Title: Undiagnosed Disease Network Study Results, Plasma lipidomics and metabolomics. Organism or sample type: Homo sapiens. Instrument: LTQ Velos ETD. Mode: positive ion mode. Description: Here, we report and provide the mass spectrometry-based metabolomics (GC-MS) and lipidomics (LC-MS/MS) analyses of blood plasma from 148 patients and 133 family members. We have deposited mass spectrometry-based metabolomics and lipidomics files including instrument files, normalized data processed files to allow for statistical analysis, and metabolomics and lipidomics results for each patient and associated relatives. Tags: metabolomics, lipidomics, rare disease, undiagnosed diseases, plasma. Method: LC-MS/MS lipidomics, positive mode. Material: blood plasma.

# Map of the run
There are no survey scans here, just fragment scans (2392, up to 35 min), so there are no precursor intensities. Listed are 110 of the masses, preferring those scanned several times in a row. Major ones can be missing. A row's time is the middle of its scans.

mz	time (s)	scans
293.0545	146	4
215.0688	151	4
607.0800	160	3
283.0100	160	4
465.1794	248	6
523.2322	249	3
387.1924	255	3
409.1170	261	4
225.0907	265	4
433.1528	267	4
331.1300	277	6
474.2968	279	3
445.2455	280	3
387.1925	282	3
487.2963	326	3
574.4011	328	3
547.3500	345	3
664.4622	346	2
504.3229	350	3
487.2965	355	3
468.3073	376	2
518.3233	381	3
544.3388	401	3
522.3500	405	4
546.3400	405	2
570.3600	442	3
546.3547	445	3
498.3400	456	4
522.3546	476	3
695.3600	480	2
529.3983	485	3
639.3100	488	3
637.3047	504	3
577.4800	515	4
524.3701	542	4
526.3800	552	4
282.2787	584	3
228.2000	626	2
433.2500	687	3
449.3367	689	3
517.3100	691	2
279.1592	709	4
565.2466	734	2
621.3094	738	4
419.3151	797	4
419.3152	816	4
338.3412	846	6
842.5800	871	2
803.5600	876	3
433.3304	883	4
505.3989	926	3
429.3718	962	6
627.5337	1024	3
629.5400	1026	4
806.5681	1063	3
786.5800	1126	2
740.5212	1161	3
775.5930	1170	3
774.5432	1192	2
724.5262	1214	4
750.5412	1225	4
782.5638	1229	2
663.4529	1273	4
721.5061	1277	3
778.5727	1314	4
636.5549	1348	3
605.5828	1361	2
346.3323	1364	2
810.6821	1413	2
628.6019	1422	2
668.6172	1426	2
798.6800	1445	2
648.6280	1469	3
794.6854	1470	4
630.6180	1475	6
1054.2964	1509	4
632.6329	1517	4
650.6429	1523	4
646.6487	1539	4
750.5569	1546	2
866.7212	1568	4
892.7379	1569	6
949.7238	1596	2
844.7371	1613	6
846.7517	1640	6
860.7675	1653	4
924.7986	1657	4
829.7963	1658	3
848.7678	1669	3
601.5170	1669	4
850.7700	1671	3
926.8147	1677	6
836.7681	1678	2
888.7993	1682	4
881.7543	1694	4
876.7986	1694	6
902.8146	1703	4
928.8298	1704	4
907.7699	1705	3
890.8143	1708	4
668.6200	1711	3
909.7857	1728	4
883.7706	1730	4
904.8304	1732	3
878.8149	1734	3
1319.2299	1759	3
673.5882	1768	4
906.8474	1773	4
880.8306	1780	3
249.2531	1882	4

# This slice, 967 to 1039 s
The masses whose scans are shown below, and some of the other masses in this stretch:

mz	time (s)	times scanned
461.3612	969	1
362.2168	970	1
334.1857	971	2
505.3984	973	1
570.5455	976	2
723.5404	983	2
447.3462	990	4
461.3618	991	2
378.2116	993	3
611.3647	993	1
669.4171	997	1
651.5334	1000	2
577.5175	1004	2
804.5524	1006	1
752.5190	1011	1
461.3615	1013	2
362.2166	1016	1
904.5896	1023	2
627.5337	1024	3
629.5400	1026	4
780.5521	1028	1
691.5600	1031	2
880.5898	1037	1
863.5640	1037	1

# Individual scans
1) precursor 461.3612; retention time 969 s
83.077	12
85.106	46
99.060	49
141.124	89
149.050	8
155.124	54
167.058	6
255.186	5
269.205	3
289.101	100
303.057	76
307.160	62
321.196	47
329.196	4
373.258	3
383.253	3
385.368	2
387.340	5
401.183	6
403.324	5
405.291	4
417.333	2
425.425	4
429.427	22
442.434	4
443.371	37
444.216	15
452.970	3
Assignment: Tentative composition C29H49O4+. A better scan would help confirm this. Some main peaks are unassigned, so the spectrum may be mixed.

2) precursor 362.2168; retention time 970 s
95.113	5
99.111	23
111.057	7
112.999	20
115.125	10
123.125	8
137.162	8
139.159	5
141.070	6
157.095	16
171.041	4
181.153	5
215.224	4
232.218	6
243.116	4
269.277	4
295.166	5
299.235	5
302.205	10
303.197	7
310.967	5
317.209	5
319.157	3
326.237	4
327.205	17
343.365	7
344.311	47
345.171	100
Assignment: Composition C17H32NO7+; not identified further. A better scan would help confirm this.

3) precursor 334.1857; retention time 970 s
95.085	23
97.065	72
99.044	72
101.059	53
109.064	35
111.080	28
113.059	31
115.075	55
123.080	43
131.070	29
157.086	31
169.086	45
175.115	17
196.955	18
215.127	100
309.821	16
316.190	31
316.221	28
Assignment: Tentative composition C15H28NO7+. This spectrum alone may not be enough to confirm it. Estimated probability 0.81.
Peak formulas, by exact mass:
  215.127: C11H19O4+
  169.086: C9H13O3+
  157.086: C8H13O3+
  131.070: C6H11O3+
  123.080: C8H11O+
  115.075: C6H11O2+
  113.059: C6H9O2+
  111.080: C7H11O+
  109.064: C7H9O+
  101.059: C5H9O2+
  99.044: C5H7O2+
  97.065: C6H9O+
  95.085: C7H11+

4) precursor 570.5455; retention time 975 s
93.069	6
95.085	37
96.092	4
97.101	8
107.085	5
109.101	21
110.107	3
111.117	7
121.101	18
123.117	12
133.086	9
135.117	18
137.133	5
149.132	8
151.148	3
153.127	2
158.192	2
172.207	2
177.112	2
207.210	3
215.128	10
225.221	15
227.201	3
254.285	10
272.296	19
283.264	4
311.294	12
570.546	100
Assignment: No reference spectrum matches. Formula: undetermined. By mass alone: 153.127 C10H17O+, 151.148 C11H19+, 149.132 C11H17+, 137.133 C10H17+, 135.117 C10H15+, 133.086 C6H13O3+, 123.117 C9H15+, 121.101 C9H13+, 111.117 C8H15+, 109.101 C8H13+, 107.085 C8H11+, 97.101 C7H13+, 95.085 C7H11+, 93.069 C7H9+. Commonly read as 133.086 (polyethylene glycol unit), though other structures fit.

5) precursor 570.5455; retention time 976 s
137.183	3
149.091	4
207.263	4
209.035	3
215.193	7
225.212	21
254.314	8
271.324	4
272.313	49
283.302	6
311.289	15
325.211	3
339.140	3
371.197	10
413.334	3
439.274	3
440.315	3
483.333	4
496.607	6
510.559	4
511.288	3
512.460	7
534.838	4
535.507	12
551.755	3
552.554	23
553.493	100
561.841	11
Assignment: Tentative composition C35H72NO4+.

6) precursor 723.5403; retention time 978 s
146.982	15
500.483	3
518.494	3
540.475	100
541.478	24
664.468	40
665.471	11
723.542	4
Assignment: Tentatively the lipid SM 34:2;O2 (C39H77N2O6P, [M+Na]+). Estimated probability 0.53.
Peak formulas, by exact mass:
  723.542: C39H77N2NaO6P+ precursor
  664.468: C36H68NNaO6P+ (C3H9N lost)
  146.982: C2H5NaO4P+

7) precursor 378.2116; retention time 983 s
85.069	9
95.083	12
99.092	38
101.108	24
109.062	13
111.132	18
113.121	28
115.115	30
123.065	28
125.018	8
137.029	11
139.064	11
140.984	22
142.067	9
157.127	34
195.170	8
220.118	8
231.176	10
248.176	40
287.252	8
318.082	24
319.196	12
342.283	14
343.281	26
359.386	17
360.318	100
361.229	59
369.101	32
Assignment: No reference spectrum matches. Formula: undetermined. By mass alone: 101.108 C5H13N2+, 99.092 C5H11N2+.

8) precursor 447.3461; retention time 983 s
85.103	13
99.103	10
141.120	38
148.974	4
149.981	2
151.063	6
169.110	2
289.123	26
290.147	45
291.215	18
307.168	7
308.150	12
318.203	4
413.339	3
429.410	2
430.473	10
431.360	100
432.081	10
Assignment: Tentative composition C28H47O4+. A better scan would help confirm this. Some main peaks are unassigned, so the spectrum may be mixed.

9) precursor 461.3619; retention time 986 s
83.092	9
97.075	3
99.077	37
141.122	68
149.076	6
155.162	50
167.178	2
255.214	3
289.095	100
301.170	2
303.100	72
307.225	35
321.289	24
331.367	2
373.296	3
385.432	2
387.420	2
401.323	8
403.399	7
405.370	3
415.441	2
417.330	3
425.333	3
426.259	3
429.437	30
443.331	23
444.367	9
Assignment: Tentative composition C29H49O4+. A better scan would help confirm this. Some main peaks are unassigned, so the spectrum may be mixed.

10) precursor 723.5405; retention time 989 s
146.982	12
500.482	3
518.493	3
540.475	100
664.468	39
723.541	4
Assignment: Tentatively the lipid SM 34:2;O2 (C39H77N2O6P, [M+Na]+). Estimated probability 0.55.
Peak formulas, by exact mass:
  723.541: C39H77N2NaO6P+ precursor
  664.468: C36H68NNaO6P+ (C3H9N lost)
  146.982: C2H5NaO4P+

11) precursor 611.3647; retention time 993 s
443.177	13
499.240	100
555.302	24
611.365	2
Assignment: Tentative composition C40H52O3P+. Estimated probability 0.66. Likely class: Benzene and substituted derivatives.
Peak formulas, by exact mass:
  611.365: C40H52O3P+ precursor
  555.302: C36H44O3P+ (C4H8 lost)
  499.240: C32H36O3P+
  443.177: C28H28O3P+
Structure candidates for C40H51O3P [M+H]+, most likely first:
  CC(C)(C)c1ccc(OP(Oc2ccc(-c3ccccc3)cc2)Oc2ccc(C(C)(C)C)cc2C(C)(C)C)c(C(C)(C)C)c1 (in silico) 10%
  not listed 90%

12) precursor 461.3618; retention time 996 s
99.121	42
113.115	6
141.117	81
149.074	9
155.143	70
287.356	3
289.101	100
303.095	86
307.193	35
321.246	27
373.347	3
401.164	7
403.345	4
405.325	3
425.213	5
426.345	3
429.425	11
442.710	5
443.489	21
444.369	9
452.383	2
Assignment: Composition C29H49O4+; not identified further. A better scan would help confirm this. Some main peaks are unassigned, so the spectrum may be mixed.

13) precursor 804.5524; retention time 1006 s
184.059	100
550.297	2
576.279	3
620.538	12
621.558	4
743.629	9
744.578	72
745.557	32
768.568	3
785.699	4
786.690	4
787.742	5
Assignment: Tentative composition C46H79NO8P+. A better scan would help confirm this.

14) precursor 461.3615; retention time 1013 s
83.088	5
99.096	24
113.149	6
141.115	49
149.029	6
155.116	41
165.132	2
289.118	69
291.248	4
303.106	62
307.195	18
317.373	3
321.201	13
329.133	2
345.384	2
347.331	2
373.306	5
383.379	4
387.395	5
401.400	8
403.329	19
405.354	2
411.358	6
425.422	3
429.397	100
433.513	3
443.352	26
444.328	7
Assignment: Tentative composition C29H49O4+. A better scan would help confirm this. Some main peaks are unassigned, so the spectrum may be mixed.

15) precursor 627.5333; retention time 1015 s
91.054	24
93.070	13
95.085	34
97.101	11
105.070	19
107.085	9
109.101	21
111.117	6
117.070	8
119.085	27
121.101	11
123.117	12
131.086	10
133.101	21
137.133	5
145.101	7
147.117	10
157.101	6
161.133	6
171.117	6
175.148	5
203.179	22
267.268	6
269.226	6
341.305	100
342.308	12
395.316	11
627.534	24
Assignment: Tentative composition C41H71O4+.
Peak formulas, by exact mass:
  627.534: C41H71O4+ precursor
  395.316: C24H43O4+
  341.305: C21H41O3+
  269.226: C20H29+
  267.268: C18H35O+
  203.179: C15H23+
  175.148: C13H19+
  171.117: C13H15+
  161.133: C12H17+
  157.101: C12H13+
  147.117: C11H15+
  145.101: C11H13+
  137.133: C10H17+
  133.101: C10H13+
  131.086: C10H11+
  123.117: C9H15+
  121.101: C9H13+
  119.085: C9H11+
  117.070: C9H9+
  111.117: C8H15+
  109.101: C8H13+
  107.085: C8H11+
  105.070: C8H9+
  97.101: C7H13+
  95.085: C7H11+
  93.070: C7H9+
  91.054: C7H7+

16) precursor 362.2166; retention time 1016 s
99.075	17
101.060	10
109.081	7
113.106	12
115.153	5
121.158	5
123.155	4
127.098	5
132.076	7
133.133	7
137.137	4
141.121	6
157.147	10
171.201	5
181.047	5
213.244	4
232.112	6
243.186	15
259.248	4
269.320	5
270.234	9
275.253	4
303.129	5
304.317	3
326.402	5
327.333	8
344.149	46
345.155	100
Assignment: Composition C17H32NO7+; not identified further. A better scan would help confirm this.

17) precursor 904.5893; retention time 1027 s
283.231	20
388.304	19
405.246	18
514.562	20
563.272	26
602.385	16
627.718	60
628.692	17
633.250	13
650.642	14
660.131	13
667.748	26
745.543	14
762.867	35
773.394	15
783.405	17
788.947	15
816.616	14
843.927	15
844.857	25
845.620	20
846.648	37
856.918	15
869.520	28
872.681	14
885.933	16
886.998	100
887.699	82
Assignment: Tentative composition C47H87NO13P+. A better scan would help confirm this. Some main peaks are unassigned, so the spectrum may be mixed.

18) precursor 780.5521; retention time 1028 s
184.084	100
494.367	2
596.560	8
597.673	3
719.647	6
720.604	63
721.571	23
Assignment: Tentative composition C44H79NO8P+. Some main peaks are unassigned, so the spectrum may be mixed.

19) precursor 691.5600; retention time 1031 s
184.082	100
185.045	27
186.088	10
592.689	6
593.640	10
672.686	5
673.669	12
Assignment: Likely inorganic or metal-containing ion. A better scan would help confirm this. Estimated probability 0.54.

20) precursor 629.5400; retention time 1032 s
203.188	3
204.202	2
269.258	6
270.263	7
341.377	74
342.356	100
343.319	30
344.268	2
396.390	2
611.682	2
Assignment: Tentative composition C41H71O4+. The selected precursor is its M+2 isotope peak.

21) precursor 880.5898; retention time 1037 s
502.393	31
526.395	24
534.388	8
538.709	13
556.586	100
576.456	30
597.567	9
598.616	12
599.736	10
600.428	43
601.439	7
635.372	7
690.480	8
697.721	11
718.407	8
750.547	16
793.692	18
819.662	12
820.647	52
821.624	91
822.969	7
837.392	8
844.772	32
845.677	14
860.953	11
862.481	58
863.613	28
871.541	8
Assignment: Tentative composition C45H87NO13P+. A better scan would help confirm this.

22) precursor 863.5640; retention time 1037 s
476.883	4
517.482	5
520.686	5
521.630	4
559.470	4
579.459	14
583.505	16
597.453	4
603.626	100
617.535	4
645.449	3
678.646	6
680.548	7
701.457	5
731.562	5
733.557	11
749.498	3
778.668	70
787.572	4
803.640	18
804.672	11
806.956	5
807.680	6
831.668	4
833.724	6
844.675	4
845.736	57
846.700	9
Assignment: Tentative composition C45H84O13P+. A better scan would help confirm this. Some main peaks are unassigned, so the spectrum may be mixed.

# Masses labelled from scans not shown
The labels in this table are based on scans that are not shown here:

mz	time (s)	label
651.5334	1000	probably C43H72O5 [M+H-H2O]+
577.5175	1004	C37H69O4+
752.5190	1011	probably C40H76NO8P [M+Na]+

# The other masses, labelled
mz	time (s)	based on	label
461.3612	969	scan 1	tentatively C29H49O4+ (the spectrum may be mixed)
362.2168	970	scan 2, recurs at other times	probably C17H32NO7+ (perhaps background, or a peak's tail)
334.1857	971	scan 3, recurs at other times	tentatively C15H28NO7+ (perhaps background, or a peak's tail)
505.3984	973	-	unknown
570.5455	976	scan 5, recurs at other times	tentatively C35H72NO4+ (perhaps background, or a peak's tail)
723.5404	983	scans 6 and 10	tentatively SM 34:2;O2, C39H77N2O6P [M+Na]+
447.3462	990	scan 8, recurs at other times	tentatively C28H47O4+ (the spectrum may be mixed) (perhaps background, or a peak's tail)
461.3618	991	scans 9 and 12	tentatively C29H49O4+ (the spectrum may be mixed)
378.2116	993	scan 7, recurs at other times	unknown (perhaps background, or a peak's tail)
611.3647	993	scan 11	tentatively C40H52O3P+
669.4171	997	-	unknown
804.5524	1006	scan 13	tentatively C46H79NO8P+
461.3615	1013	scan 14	tentatively C29H49O4+ (the spectrum may be mixed)
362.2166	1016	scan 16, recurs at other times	probably C17H32NO7+ (perhaps background, or a peak's tail)
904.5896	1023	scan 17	tentatively C47H87NO13P+ (the spectrum may be mixed)
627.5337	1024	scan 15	tentatively C41H71O4+
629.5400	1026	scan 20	perhaps an isotope peak of C41H71O4+
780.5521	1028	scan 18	tentatively C44H79NO8P+ (the spectrum may be mixed)
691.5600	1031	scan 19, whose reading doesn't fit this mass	unknown
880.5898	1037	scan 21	tentatively C45H87NO13P+
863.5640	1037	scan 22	tentatively C45H84O13P+ (the spectrum may be mixed)